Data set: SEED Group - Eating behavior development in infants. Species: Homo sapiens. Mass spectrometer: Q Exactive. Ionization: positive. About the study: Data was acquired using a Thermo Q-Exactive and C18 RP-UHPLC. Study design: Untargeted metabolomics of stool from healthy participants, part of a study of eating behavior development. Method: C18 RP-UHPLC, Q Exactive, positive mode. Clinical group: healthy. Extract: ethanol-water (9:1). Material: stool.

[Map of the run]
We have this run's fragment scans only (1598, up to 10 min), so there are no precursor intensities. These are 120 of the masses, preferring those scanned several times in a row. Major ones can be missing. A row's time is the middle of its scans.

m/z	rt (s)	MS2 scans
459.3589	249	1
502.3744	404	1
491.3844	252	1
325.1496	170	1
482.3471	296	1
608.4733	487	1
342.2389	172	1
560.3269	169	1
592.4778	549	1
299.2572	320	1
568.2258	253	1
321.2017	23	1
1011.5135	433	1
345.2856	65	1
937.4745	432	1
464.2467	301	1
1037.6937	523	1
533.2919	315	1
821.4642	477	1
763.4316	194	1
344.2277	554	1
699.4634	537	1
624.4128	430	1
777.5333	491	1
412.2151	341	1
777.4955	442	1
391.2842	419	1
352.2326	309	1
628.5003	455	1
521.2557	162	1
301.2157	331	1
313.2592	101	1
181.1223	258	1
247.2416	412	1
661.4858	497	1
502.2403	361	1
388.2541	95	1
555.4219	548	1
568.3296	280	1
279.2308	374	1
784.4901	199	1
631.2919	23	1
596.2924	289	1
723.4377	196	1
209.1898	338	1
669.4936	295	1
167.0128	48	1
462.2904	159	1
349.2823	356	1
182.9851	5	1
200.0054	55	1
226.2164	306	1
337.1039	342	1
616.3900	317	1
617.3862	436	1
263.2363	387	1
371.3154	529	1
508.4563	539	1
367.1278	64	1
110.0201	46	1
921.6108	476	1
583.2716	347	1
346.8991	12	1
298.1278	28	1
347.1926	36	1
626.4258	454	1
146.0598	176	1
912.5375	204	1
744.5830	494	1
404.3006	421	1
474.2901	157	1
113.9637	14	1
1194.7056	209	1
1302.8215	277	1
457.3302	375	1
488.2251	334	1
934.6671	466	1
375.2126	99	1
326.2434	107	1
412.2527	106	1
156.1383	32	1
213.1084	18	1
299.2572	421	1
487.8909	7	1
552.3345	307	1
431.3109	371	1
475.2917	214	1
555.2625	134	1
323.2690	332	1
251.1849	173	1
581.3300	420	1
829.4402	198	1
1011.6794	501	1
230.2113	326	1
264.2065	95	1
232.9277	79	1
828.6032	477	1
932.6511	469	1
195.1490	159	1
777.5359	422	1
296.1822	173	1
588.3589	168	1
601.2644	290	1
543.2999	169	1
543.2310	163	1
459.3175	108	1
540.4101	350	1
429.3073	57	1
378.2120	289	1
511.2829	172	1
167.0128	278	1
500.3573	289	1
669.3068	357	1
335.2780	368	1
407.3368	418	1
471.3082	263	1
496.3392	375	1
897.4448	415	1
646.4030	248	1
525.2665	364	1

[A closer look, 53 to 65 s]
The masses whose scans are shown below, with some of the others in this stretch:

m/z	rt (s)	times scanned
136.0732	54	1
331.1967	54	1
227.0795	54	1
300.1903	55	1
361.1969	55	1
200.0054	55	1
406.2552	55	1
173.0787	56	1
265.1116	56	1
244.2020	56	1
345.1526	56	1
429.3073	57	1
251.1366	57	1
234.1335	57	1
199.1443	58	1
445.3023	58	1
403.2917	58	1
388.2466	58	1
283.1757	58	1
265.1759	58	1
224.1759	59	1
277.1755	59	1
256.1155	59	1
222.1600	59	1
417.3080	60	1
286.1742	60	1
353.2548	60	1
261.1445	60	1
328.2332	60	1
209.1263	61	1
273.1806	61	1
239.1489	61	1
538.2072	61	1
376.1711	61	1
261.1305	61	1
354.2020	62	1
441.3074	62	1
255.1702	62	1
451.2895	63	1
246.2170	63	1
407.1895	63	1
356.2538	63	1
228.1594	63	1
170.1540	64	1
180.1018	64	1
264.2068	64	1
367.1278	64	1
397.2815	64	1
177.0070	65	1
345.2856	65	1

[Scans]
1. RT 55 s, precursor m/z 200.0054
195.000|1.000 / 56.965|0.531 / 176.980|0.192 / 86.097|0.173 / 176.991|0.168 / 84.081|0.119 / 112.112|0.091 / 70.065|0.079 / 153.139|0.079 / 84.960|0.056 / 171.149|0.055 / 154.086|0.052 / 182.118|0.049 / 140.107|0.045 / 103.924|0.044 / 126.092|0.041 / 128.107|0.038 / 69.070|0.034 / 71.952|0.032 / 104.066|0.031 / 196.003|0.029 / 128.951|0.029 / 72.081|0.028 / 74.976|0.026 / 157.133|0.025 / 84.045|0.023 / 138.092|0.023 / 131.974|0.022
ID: Reads as calcium adduct ion (CaC6H10NO2S+).

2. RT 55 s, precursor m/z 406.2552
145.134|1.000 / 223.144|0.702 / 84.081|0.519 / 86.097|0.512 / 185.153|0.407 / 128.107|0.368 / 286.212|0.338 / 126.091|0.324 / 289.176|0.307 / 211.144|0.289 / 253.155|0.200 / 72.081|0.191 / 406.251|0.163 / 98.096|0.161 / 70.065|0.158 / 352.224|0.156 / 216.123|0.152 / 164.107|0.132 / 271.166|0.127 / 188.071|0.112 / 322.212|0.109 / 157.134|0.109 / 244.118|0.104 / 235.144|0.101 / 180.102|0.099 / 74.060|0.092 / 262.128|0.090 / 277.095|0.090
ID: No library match. Ranked ion formulas (unconfirmed): C18H36N3O7+, score 0.19. Precursor loses 3 H2O to 352.224. By mass alone: 164.107 C10H14NO+, 157.134 C8H17N2O+, 145.134 C7H17N2O+, 128.107 C7H14NO+, 126.091 C7H12NO+, 98.096 C6H12N+, 86.097 C5H12N+, 84.081 C5H10N+, 74.060 C3H8NO+, 72.081 C4H10N+, 70.065 C4H8N+. Possible markers: 86.097 (leucine or isoleucine immonium), 84.081 (lysine or pipecolate immonium), 70.065 (proline immonium).

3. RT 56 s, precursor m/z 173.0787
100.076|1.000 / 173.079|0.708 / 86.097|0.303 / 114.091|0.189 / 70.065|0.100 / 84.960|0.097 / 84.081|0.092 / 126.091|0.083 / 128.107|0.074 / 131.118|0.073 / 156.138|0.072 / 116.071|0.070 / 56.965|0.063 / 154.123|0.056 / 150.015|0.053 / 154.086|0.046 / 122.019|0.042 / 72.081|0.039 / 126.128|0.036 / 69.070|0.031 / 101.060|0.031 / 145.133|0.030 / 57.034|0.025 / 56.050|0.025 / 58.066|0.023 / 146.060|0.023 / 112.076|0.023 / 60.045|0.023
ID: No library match. No formula scored well. By mass alone: 116.071 C5H10NO2+, 100.076 C5H10NO+, 70.065 C4H8N+.

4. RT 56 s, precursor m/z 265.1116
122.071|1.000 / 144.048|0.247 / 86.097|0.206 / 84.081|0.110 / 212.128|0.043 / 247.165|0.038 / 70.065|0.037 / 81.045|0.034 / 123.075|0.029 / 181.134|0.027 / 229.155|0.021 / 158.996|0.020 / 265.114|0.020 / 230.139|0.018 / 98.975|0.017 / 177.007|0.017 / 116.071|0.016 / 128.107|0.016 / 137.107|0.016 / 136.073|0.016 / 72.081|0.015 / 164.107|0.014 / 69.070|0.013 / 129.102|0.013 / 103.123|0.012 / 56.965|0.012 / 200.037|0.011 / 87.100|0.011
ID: Composition C12H17N4OS+; not identified further. Class: Diazines.
Peaks: 84.081 C5H10N+ (C7H7N3OS lost); 86.097 C5H12N+ (C7H5N3OS lost); 122.071 C6H8N3+ (C6H9NOS lost); 144.048 C6H10NOS+ (C6H7N3 lost); 265.114 C12H17N4OS+ precursor

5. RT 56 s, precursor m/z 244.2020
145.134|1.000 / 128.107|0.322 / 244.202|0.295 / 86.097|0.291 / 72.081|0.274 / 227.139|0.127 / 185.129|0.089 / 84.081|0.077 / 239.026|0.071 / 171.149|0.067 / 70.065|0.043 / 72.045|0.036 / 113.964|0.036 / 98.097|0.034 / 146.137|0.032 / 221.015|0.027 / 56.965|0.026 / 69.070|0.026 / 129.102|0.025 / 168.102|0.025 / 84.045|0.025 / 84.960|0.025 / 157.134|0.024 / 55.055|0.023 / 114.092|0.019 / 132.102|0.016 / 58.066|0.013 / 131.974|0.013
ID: Best ion formula, uncertain: C12H26N3O2+.
Peaks: 70.065 C4H8N+ (C8H18N2O2 lost); 72.081 C4H10N+ (C8H16N2O2 lost); 84.081 C5H10N+ (C7H16N2O2 lost); 86.097 C5H12N+ (C7H14N2O2 lost); 128.107 C7H14NO+ (C5H12N2O lost); 145.134 C7H17N2O+ (C5H9NO lost); 171.149 C9H19N2O+ (C3H7NO lost); 185.129 C9H17N2O2+ (C3H9N lost); 244.202 C12H26N3O2+ precursor

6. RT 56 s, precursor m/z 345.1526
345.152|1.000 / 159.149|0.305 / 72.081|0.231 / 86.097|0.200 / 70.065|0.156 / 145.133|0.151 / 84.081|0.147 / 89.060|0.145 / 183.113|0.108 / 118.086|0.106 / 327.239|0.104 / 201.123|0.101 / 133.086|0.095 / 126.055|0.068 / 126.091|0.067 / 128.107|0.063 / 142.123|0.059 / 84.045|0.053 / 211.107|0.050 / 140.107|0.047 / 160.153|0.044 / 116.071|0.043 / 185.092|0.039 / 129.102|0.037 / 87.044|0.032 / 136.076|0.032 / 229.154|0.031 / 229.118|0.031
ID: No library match. No formula scored well. By mass alone: 159.149 C8H19N2O+, 145.133 C7H17N2O+, 142.123 C8H16NO+, 140.107 C8H14NO+, 136.076 C8H10NO+, 129.102 C6H13N2O+, 128.107 C7H14NO+, 126.091 C7H12NO+, 126.055 C6H8NO2+, 118.086 C5H12NO2+, 116.071 C5H10NO2+, 89.060 C4H9O2+, 87.044 C4H7O2+, 86.097 C5H12N+, 84.081 C5H10N+, 84.045 C4H6NO+, 72.081 C4H10N+, 70.065 C4H8N+. Possible markers: 89.060 (polyethylene glycol unit), 86.097 (leucine or isoleucine immonium), 84.081 (lysine or pipecolate immonium).

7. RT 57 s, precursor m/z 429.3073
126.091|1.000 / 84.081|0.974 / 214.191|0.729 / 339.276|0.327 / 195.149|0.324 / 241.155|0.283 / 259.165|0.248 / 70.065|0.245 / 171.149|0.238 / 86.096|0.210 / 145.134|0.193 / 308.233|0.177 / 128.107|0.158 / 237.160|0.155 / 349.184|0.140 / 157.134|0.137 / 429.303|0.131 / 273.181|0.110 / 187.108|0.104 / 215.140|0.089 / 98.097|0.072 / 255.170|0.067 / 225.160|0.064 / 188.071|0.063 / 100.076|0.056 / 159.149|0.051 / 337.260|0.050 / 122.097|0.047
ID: Best ion formula, uncertain: C21H41N4O5+. This spectrum alone may not be enough to confirm it.
Peaks: 70.065 C4H8N+; 84.081 C5H10N+; 86.096 C5H12N+; 98.097 C6H12N+; 100.076 C5H10NO+; 122.097 C8H12N+; 126.091 C7H12NO+; 128.107 C7H14NO+; 145.134 C7H17N2O+; 157.134 C8H17N2O+; 159.149 C8H19N2O+; 171.149 C9H19N2O+; 187.108 C8H15N2O3+; 188.071 C11H10NO2+; 195.149 C11H19N2O+; 214.191 C11H24N3O+; 215.140 C10H19N2O3+; 225.160 C12H21N2O2+; 237.160 C13H21N2O2+ (C8H20N2O3 lost); 241.155 C12H21N2O3+ (C9H20N2O2 lost); 255.170 C13H23N2O3+ (C8H18N2O2 lost); 259.165 C12H23N2O4+ (C9H18N2O lost); 273.181 C13H25N2O4+ (C8H16N2O lost); 308.233 C17H30N3O2+ (C4H11NO3 lost); 337.260 C18H33N4O2+ (C3H8O3 lost); 339.276 C18H35N4O2+ (C3H6O3 lost); 429.303 C21H41N4O5+ precursor

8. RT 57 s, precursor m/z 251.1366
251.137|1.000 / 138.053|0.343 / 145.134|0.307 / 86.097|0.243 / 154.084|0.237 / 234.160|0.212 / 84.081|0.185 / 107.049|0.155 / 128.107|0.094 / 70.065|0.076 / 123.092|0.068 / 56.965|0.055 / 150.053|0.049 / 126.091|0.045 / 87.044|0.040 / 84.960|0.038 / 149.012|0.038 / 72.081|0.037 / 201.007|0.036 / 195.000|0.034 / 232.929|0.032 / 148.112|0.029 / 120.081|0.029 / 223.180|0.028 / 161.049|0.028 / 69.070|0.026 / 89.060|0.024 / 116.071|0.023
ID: [M+Na]+ of C11H20N2O3; a weak lead is Leucylproline, CC(C)CC(N)C(=O)N1CCCC1C(=O)O or something close to it.
Peaks: 69.070 C5H9+ (C6H11N2NaO3 lost); 70.065 C4H8N+ (C7H12NNaO3 lost); 72.081 C4H10N+ (C7H10NNaO3 lost); 84.081 C5H10N+ (C6H10NNaO3 lost); 86.097 C5H12N+ (C6H8NNaO3 lost); 87.044 C4H7O2+ (C7H13N2NaO lost); 107.049 C7H7O+; 116.071 C5H10NO2+ (C6H10NNaO lost); 120.081 C8H10N+; 123.092 C7H11N2+ (C4H9NaO3 lost); 126.091 C7H12NO+ (C4H8NNaO2 lost); 128.107 C7H14NO+ (C4H6NNaO2 lost); 138.053 C5H9NNaO2+ (C6H11NO lost); 145.134 C7H17N2O+ (C4H3NaO2 lost); 148.112 C10H14N+; 150.053 C6H9NNaO2+ (C5H11NO lost); 154.084 C6H13NNaO2+ (C5H7NO lost); 251.137 C11H20N2NaO3+ precursor
Chance of each structure for C11H20N2O3 [M+Na]+: Leucylproline, CC(C)CC(N)C(=O)N1CCCC1C(=O)O, p=0.43; H-Ile-Pro-OH, CCC(C)C(N)C(=O)N1CCCC1C(=O)O, p=0.04; something else, p=0.53

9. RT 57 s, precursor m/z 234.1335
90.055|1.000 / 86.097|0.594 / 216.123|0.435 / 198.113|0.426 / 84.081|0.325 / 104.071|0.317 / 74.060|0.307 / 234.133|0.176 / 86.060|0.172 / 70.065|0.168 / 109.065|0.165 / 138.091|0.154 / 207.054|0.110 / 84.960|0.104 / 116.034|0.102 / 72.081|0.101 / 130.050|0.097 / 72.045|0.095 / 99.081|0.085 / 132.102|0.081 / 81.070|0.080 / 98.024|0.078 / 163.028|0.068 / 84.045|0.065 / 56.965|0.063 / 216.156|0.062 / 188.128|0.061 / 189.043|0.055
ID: Ion C10H20NO5+, likely [M+H]+ of C10H19NO5; structure open.
Peaks: 70.065 C4H8N+ (C6H12O5 lost); 72.045 C3H6NO+ (C7H14O4 lost); 72.081 C4H10N+ (C6H10O5 lost); 74.060 C3H8NO+ (C7H12O4 lost); 81.070 C6H9+ (C4H11NO5 lost); 84.045 C4H6NO+ (C6H14O4 lost); 84.081 C5H10N+ (C5H10O5 lost); 86.060 C4H8NO+ (C6H12O4 lost); 86.097 C5H12N+ (C5H8O5 lost); 90.055 C3H8NO2+ (C7H12O3 lost); 98.024 C4H4NO2+; 99.081 C6H11O+ (C4H9NO4 lost); 104.071 C4H10NO2+ (C6H10O3 lost); 109.065 C7H9O+; 116.034 C4H6NO3+ (C6H14O2 lost); 130.050 C5H8NO3+ (C5H12O2 lost); 132.102 C6H14NO2+ (C4H6O3 lost); 138.091 C8H12NO+; 188.128 C9H18NO3+ (CH2O2 lost); 198.113 C10H16NO3+ (2 H2O lost); 216.123 C10H18NO4+ (H2O lost); 234.133 C10H20NO5+ precursor
Chance of each structure for C10H19NO5 [M+H]+: CC(O)C(C)(C)C(O)C(=O)NCCC(=O)O, p=0.15; something else, p=0.85

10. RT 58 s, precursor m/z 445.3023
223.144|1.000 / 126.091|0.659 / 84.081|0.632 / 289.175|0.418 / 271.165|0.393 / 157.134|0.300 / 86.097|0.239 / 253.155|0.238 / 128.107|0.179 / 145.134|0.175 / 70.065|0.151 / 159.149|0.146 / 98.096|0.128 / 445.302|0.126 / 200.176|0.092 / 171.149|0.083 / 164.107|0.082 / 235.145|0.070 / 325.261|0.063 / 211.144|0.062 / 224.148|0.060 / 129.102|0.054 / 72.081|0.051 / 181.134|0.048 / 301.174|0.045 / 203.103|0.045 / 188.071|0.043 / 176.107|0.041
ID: Best ion formula, uncertain: C21H41N4O6+. This spectrum alone may not be enough to confirm it.
Peaks: 70.065 C4H8N+; 72.081 C4H10N+; 84.081 C5H10N+; 86.097 C5H12N+; 98.096 C6H12N+; 126.091 C7H12NO+; 128.107 C7H14NO+; 129.102 C6H13N2O+; 145.134 C7H17N2O+; 157.134 C8H17N2O+; 159.149 C8H19N2O+; 164.107 C10H14NO+; 171.149 C9H19N2O+; 176.107 C11H14NO+; 181.134 C10H17N2O+; 188.071 C11H10NO2+; 200.176 C10H22N3O+; 203.103 C8H15N2O4+; 211.144 C11H19N2O2+; 223.144 C12H19N2O2+; 235.145 C13H19N2O2+; 253.155 C13H21N2O3+ (C8H20N2O3 lost); 271.165 C13H23N2O4+ (C8H18N2O2 lost); 289.175 C13H25N2O5+ (C8H16N2O lost); 301.174 C14H25N2O5+ (C7H16N2O lost); 325.261 C17H33N4O2+ (C4H8O4 lost); 445.302 C21H41N4O6+ precursor

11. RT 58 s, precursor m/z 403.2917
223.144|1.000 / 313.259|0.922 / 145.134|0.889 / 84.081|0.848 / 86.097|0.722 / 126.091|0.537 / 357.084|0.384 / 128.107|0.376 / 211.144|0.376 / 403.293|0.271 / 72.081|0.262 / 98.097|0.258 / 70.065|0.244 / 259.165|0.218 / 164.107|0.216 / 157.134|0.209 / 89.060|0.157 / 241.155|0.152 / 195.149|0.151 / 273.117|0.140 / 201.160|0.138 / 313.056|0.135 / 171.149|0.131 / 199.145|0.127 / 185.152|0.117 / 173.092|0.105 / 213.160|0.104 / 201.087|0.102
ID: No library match. Ranked ion formulas (unconfirmed): C19H39N4O5+, score 0.19. By mass alone: 171.149 C9H19N2O+, 164.107 C10H14NO+, 157.134 C8H17N2O+, 145.134 C7H17N2O+, 128.107 C7H14NO+, 126.091 C7H12NO+, 98.097 C6H12N+, 89.060 C4H9O2+, 86.097 C5H12N+, 84.081 C5H10N+, 72.081 C4H10N+, 70.065 C4H8N+. Possible markers: 89.060 (polyethylene glycol unit), 86.097 (leucine or isoleucine immonium), 84.081 (lysine or pipecolate immonium).

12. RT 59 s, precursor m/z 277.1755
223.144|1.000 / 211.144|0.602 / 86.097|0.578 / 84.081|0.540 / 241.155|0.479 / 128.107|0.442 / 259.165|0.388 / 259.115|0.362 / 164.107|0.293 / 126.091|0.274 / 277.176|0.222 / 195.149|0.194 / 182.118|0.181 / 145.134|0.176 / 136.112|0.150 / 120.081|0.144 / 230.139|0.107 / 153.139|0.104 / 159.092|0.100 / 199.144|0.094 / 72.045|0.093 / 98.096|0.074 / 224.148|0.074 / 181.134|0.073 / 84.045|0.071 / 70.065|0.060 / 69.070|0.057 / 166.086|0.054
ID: Ion C12H25N2O5+, likely [M+H]+ of C12H24N2O5; structure open.
Peaks: 69.070 C5H9+; 70.065 C4H8N+; 72.045 C3H6NO+; 84.045 C4H6NO+ (C8H19NO4 lost); 84.081 C5H10N+ (C7H15NO5 lost); 86.097 C5H12N+ (C7H13NO5 lost); 98.096 C6H12N+ (C6H13NO5 lost); 120.081 C8H10N+; 126.091 C7H12NO+ (C5H13NO4 lost); 128.107 C7H14NO+ (C5H11NO4 lost); 136.112 C9H14N+; 145.134 C7H17N2O+ (C5H8O4 lost); 153.139 C9H17N2+ (C3H8O5 lost); 159.092 C10H11N2+; 164.107 C10H14NO+; 166.086 C9H12NO2+; 181.134 C10H17N2O+; 182.118 C10H16NO2+; 195.149 C11H19N2O+; 199.144 C10H19N2O2+ (C2H6O3 lost); 211.144 C11H19N2O2+; 223.144 C12H19N2O2+ (3 H2O lost); 230.139 C11H20NO4+ (CH5NO lost); 241.155 C12H21N2O3+ (2 H2O lost); 259.165 C12H23N2O4+ (H2O lost); 277.176 C12H25N2O5+ precursor

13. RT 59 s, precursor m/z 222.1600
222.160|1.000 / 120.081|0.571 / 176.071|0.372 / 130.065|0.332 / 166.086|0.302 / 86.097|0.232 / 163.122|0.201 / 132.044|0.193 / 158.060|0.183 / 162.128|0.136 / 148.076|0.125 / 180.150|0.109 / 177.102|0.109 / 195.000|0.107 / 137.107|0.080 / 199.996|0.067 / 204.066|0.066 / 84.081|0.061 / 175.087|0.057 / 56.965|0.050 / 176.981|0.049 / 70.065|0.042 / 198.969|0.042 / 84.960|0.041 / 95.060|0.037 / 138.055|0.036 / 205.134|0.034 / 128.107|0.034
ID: Best ion formula, uncertain: C12H20N3O+.
Peaks: 70.065 C4H8N+ (C8H12N2O lost); 84.081 C5H10N+ (C7H10N2O lost); 86.097 C5H12N+ (C7H8N2O lost); 95.060 C5H7N2+ (C7H13NO lost); 120.081 C8H10N+ (C4H10N2O lost); 128.107 C7H14NO+ (C5H6N2 lost); 130.065 C9H8N+; 137.107 C8H13N2+ (C4H7NO lost); 148.076 C9H10NO+ (C3H10N2 lost); 162.128 C11H16N+ (CH4N2O lost); 163.122 C10H15N2+ (C2H5NO lost); 177.102 C10H13N2O+ (C2H7N lost); 180.150 C10H18N3+ (C2H2O lost); 205.134 C12H17N2O+ (NH3 lost); 222.160 C12H20N3O+ precursor

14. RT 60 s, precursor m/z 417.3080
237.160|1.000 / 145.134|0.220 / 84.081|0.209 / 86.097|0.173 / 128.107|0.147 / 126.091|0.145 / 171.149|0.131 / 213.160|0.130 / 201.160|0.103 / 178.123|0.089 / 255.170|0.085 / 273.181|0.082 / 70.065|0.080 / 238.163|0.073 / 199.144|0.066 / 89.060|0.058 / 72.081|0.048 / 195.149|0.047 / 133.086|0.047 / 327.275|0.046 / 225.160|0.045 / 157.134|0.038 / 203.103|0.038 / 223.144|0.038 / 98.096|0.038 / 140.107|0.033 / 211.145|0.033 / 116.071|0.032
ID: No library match. Ranked ion formulas (unconfirmed): C20H41N4O5+, score 0.09. By mass alone: 171.149 C9H19N2O+, 145.134 C7H17N2O+, 128.107 C7H14NO+, 126.091 C7H12NO+, 89.060 C4H9O2+, 86.097 C5H12N+, 84.081 C5H10N+, 70.065 C4H8N+. Possible markers: 86.097 (leucine or isoleucine immonium), 84.081 (lysine or pipecolate immonium).

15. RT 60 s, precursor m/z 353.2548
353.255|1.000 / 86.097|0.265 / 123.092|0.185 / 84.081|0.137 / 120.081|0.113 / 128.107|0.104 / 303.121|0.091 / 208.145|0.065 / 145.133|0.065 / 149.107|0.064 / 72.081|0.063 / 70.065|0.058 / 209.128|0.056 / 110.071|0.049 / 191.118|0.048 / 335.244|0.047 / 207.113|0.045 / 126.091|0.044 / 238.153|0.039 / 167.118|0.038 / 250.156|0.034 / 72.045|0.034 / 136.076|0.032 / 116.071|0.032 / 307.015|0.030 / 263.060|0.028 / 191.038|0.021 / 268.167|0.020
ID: Best ion formula, uncertain: C18H33N4O3+.
Peaks: 70.065 C4H8N+; 72.045 C3H6NO+; 72.081 C4H10N+; 84.081 C5H10N+; 86.097 C5H12N+; 110.071 C5H8N3+; 116.071 C5H10NO2+; 120.081 C8H10N+; 123.092 C7H11N2+; 126.091 C7H12NO+; 128.107 C7H14NO+; 136.076 C8H10NO+; 145.133 C7H17N2O+; 149.107 C9H13N2+; 167.118 C9H15N2O+ (C9H18N2O2 lost); 191.118 C11H15N2O+ (C7H18N2O2 lost); 207.113 C11H15N2O2+ (C7H18N2O lost); 208.145 C11H18N3O+ (C7H15NO2 lost); 209.128 C11H17N2O2+ (C7H16N2O lost); 268.167 C13H22N3O3+ (C5H11N lost); 335.244 C18H31N4O2+ (H2O lost); 353.255 C18H33N4O3+ precursor

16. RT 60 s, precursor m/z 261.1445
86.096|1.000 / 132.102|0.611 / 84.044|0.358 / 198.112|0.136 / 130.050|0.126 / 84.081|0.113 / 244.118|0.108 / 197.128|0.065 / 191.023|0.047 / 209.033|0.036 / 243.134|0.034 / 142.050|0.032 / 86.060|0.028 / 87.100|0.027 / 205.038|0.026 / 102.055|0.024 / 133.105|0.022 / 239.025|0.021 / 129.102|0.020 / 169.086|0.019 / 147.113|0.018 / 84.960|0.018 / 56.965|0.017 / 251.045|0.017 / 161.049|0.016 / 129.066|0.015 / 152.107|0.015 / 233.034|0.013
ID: C11H20N2O5, seen as [M+H]+. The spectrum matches gamma-Glutamylleucine, CC(C)CC(NC(=O)CCC(N)C(=O)O)C(=O)O (MSI level 2). A positional isomer or stereoisomer could give the same spectrum. Compound class: Organic acids and derivatives / Carboxylic acids and derivatives.
Peaks: 84.044 C4H6NO+ (C7H15NO4 lost); 86.060 C4H8NO+ (C7H13NO4 lost); 86.096 C5H12N+ (C6H9NO5 lost); 102.055 C4H8NO2+ (C7H13NO3 lost); 130.050 C5H8NO3+ (C6H13NO2 lost); 132.102 C6H14NO2+ (C5H7NO3 lost); 142.050 C6H8NO3+ (C5H13NO2 lost); 152.107 C9H14NO+ (C2H7NO4 lost); 169.086 C9H13O3+ (C2H8N2O2 lost); 198.112 C10H16NO3+ (CH5NO2 lost); 243.134 C11H19N2O4+ (H2O lost); 244.118 C11H18NO5+ (NH3 lost)

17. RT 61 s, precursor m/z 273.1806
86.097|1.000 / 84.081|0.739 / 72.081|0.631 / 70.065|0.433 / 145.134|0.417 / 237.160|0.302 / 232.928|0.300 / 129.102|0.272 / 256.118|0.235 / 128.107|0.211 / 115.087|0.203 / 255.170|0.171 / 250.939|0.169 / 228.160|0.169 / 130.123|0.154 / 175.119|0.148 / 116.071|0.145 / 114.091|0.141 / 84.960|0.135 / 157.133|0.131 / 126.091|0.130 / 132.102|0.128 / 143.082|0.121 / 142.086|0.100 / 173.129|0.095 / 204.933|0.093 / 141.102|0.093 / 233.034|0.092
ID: Ion C13H25N2O4+, likely [M+H]+ of C13H24N2O4; structure open.
Peaks: 70.065 C4H8N+; 72.081 C4H10N+; 84.081 C5H10N+ (C8H15NO4 lost); 86.097 C5H12N+ (C8H13NO4 lost); 114.091 C6H12NO+ (C7H13NO3 lost); 115.087 C5H11N2O+ (C8H14O3 lost); 116.071 C5H10NO2+ (C8H15NO2 lost); 126.091 C7H12NO+ (C6H13NO3 lost); 128.107 C7H14NO+ (C6H11NO3 lost); 129.102 C6H13N2O+ (C7H12O3 lost); 130.123 C7H16NO+ (C6H9NO3 lost); 132.102 C6H14NO2+ (C7H11NO2 lost); 141.102 C7H13N2O+ (C6H12O3 lost); 142.086 C7H12NO2+ (C6H13NO2 lost); 143.082 C6H11N2O2+ (C7H14O2 lost); 145.134 C7H17N2O+ (C6H8O3 lost); 157.133 C8H17N2O+ (C5H8O3 lost); 173.129 C8H17N2O2+ (C5H8O2 lost); 228.160 C12H22NO3+ (CH3NO lost); 237.160 C13H21N2O2+ (2 H2O lost); 255.170 C13H23N2O3+ (H2O lost)

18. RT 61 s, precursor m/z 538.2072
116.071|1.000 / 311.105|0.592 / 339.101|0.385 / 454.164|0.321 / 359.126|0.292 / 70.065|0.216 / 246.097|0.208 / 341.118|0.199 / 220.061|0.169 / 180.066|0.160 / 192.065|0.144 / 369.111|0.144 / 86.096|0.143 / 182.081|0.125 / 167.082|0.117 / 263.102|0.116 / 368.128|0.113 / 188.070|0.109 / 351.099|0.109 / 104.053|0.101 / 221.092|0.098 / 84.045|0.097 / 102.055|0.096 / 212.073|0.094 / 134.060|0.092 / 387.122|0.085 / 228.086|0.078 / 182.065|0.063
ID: Ion C21H36N3O11S+, likely [M+H]+ of C21H35N3O11S; structure open.
Peaks: 70.065 C4H8N+; 84.045 C4H6NO+; 86.096 C5H12N+; 102.055 C4H8NO2+; 104.053 C4H10NS+; 116.071 C5H10NO2+; 134.060 C8H8NO+; 167.082 C8H11N2O2+; 180.066 C9H10NO3+; 182.081 C9H12NO3+; 188.070 C11H10NO2+; 192.065 C10H10NO3+; 212.073 C10H14NO2S+; 220.061 C11H10NO4+; 221.092 C11H13N2O3+; 228.086 C10H14NO5+; 246.097 C10H16NO6+; 263.102 C13H15N2O4+; 311.105 C14H19N2O4S+; 351.099 C13H21NO8S+•; 359.126 C15H23N2O6S+ (C6H13NO5 lost); 368.128 C18H24O6S+•; 387.122 C16H23N2O7S+ (C5H13NO4 lost); 454.164 C20H28N3O7S+
Chance of each structure for C21H35N3O11S [M+H]+: CSCCC(NC(=O)C(CCC(=O)O)NCC(=O)C(O)C(O)C(O)CO)C(=O)N1CCCC1C(=O)O (in silico), p=0.21; something else, p=0.79

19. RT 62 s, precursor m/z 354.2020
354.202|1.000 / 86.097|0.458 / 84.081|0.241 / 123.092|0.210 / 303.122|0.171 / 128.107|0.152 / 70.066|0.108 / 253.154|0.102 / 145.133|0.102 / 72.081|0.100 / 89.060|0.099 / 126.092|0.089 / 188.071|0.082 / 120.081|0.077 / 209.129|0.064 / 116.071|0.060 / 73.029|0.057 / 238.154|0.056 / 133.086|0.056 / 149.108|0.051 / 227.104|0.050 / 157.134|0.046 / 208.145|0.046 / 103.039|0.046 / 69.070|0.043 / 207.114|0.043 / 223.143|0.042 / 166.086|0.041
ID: Best ion formula, uncertain: C17H28N3O5+.
Peaks: 69.070 C5H9+; 70.066 C4H8N+; 72.081 C4H10N+; 73.029 C3H5O2+; 84.081 C5H10N+; 86.097 C5H12N+; 103.039 C4H7O3+; 116.071 C5H10NO2+; 120.081 C8H10N+; 123.092 C7H11N2+; 126.092 C7H12NO+; 128.107 C7H14NO+; 145.133 C7H17N2O+; 149.108 C9H13N2+; 157.134 C8H17N2O+ (C9H11NO4 lost); 166.086 C9H12NO2+ (C8H16N2O3 lost); 188.071 C11H10NO2+; 207.114 C11H15N2O2+ (C6H13NO3 lost); 208.145 C11H18N3O+ (C6H10O4 lost); 209.129 C11H17N2O2+ (C6H11NO3 lost); 223.143 C12H19N2O2+ (C5H9NO3 lost); 227.104 C10H15N2O4+ (C7H13NO lost); 238.154 C12H20N3O2+ (C5H8O3 lost); 253.154 C13H21N2O3+ (C4H7NO2 lost); 354.202 C17H28N3O5+ precursor

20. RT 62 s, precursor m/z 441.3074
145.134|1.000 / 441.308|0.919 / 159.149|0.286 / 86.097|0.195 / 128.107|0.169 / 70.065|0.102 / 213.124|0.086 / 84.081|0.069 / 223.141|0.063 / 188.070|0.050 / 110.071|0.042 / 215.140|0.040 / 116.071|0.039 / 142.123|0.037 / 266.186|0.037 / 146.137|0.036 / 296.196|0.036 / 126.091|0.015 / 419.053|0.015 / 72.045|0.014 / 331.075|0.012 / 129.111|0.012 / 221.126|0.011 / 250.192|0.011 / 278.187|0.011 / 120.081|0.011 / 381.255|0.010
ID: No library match. Ranked ion formulas (unconfirmed): C22H41N4O5+, score 0.20. By mass alone: 159.149 C8H19N2O+, 145.134 C7H17N2O+, 128.107 C7H14NO+, 86.097 C5H12N+, 84.081 C5H10N+, 70.065 C4H8N+. Possible markers: 86.097 (leucine or isoleucine immonium).

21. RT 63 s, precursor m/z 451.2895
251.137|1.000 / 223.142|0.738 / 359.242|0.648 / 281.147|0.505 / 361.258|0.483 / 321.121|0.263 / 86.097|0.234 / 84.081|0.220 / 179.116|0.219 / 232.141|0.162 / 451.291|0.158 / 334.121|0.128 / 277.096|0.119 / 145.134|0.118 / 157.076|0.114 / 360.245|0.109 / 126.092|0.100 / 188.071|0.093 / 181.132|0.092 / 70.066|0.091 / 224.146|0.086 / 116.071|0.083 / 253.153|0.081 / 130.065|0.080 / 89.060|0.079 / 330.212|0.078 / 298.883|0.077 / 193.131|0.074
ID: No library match. No formula scored well. By mass alone: 157.076 C10H9N2+, 145.134 C7H17N2O+, 130.065 C9H8N+, 126.092 C7H12NO+, 116.071 C5H10NO2+, 89.060 C4H9O2+, 86.097 C5H12N+, 84.081 C5H10N+, 70.066 C4H8N+. Possible markers: 86.097 (leucine or isoleucine immonium), 84.081 (lysine or pipecolate immonium).

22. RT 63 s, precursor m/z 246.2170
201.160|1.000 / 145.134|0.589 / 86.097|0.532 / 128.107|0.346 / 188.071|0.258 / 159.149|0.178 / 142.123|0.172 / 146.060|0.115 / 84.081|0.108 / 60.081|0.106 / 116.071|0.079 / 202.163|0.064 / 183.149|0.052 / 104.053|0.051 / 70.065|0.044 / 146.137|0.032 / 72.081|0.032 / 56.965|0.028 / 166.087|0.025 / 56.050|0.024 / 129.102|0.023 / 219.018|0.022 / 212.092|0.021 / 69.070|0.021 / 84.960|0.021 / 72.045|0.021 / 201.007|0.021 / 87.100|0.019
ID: Composition C12H28N3O2+; not identified further. Class: Carboxylic acids and derivatives.
Peaks: 60.081 C3H10N+ (C9H18N2O2 lost); 70.065 C4H8N+ (C8H20N2O2 lost); 84.081 C5H10N+ (C7H18N2O2 lost); 86.097 C5H12N+ (C7H16N2O2 lost); 116.071 C5H10NO2+ (C7H18N2 lost); 128.107 C7H14NO+ (C5H14N2O lost); 142.123 C8H16NO+ (C4H12N2O lost); 145.134 C7H17N2O+ (C5H11NO lost); 159.149 C8H19N2O+ (C4H9NO lost); 183.149 C10H19N2O+; 201.160 C10H21N2O2+ (C2H7N lost)

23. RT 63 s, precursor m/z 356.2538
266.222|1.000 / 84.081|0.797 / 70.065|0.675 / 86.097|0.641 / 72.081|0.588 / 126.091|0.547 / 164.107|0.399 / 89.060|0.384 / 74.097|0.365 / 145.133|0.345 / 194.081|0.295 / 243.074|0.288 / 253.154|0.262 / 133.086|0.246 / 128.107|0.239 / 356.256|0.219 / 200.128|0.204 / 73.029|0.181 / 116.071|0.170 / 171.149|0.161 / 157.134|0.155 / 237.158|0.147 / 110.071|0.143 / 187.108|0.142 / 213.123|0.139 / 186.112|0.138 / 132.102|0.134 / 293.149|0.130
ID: Ion C18H34N3O4+, likely [M+H]+ of C18H33N3O4; structure open.
Peaks: 70.065 C4H8N+; 72.081 C4H10N+; 73.029 C3H5O2+; 74.097 C4H12N+; 84.081 C5H10N+; 86.097 C5H12N+; 110.071 C5H8N3+; 116.071 C5H10NO2+; 126.091 C7H12NO+; 128.107 C7H14NO+; 132.102 C6H14NO2+; 145.133 C7H17N2O+; 157.134 C8H17N2O+ (C10H17NO3 lost); 164.107 C10H14NO+ (C8H20N2O3 lost); 171.149 C9H19N2O+ (C9H15NO3 lost); 186.112 C9H16NO3+ (C9H18N2O lost); 187.108 C8H15N2O3+ (C10H19NO lost); 194.081 C10H12NO3+; 200.128 C10H18NO3+ (C8H16N2O lost); 213.123 C10H17N2O3+ (C8H17NO lost); 253.154 C13H21N2O3+ (C5H13NO lost); 266.222 C15H28N3O+ (C3H6O3 lost); 356.256 C18H34N3O4+ precursor

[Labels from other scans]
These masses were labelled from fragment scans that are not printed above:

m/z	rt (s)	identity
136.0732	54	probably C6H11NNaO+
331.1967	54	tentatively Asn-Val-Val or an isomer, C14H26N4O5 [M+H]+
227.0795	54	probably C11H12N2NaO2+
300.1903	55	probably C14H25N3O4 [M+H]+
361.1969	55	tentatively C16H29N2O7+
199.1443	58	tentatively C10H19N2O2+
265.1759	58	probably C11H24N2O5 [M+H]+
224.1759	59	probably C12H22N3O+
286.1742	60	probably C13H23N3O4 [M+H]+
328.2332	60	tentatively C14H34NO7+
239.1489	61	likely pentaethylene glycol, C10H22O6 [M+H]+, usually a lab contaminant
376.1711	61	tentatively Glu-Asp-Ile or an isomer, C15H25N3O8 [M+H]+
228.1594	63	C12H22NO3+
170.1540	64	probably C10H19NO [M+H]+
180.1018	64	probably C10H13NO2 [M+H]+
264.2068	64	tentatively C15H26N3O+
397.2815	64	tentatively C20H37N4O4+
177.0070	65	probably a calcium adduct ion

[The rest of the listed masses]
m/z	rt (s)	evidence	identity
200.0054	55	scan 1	probably a calcium adduct ion
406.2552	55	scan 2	unlabelled
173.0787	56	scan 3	unlabelled
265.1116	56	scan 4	C12H17N4OS+
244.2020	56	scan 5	tentatively C12H26N3O2+
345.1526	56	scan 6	unlabelled
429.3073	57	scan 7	tentatively C21H41N4O5+
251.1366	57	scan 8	tentatively Leucylproline or an isomer, C11H20N2O3 [M+Na]+
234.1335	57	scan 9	probably C10H19NO5 [M+H]+
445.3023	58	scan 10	tentatively C21H41N4O6+
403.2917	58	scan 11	unlabelled
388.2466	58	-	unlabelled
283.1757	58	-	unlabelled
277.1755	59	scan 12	probably C12H24N2O5 [M+H]+
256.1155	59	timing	probably [M+Na]+ of the molecule that gives 234.1335 (C10H19NO5)
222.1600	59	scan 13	tentatively C12H20N3O+
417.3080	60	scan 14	unlabelled
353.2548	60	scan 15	tentatively C18H33N4O3+
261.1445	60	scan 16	putatively gamma-Glutamylleucine or an isomer, C11H20N2O5 [M+H]+
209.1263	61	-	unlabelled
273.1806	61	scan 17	probably C13H24N2O4 [M+H]+
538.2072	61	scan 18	probably C21H35N3O11S [M+H]+
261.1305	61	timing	probably [M+Na]+ of the molecule that gives 239.1489 (likely pentaethylene glycol), usually a lab contaminant
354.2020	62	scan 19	tentatively C17H28N3O5+
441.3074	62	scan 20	unlabelled
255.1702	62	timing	probably [M+H-H2O]+ of the molecule that gives 273.1806 (C13H24N2O4)
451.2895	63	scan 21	unlabelled
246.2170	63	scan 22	C12H28N3O2+
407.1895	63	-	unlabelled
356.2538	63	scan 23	probably C18H33N3O4 [M+H]+
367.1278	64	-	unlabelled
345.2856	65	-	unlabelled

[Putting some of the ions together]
- At 57 s, 2 masses probably come from one molecule, C10H19NO5: 234.1335 [M+H]+ and 256.1155 [M+Na]+.
- At 61 s, 2 masses probably come from one molecule, C13H24N2O4: 273.1806 [M+H]+ and 255.1702 [M+H-H2O]+.
- At 61 s, 2 masses probably come from one molecule, likely pentaethylene glycol (C10H22O6), usually a lab contaminant: 239.1489 [M+H]+ and 261.1305 [M+Na]+.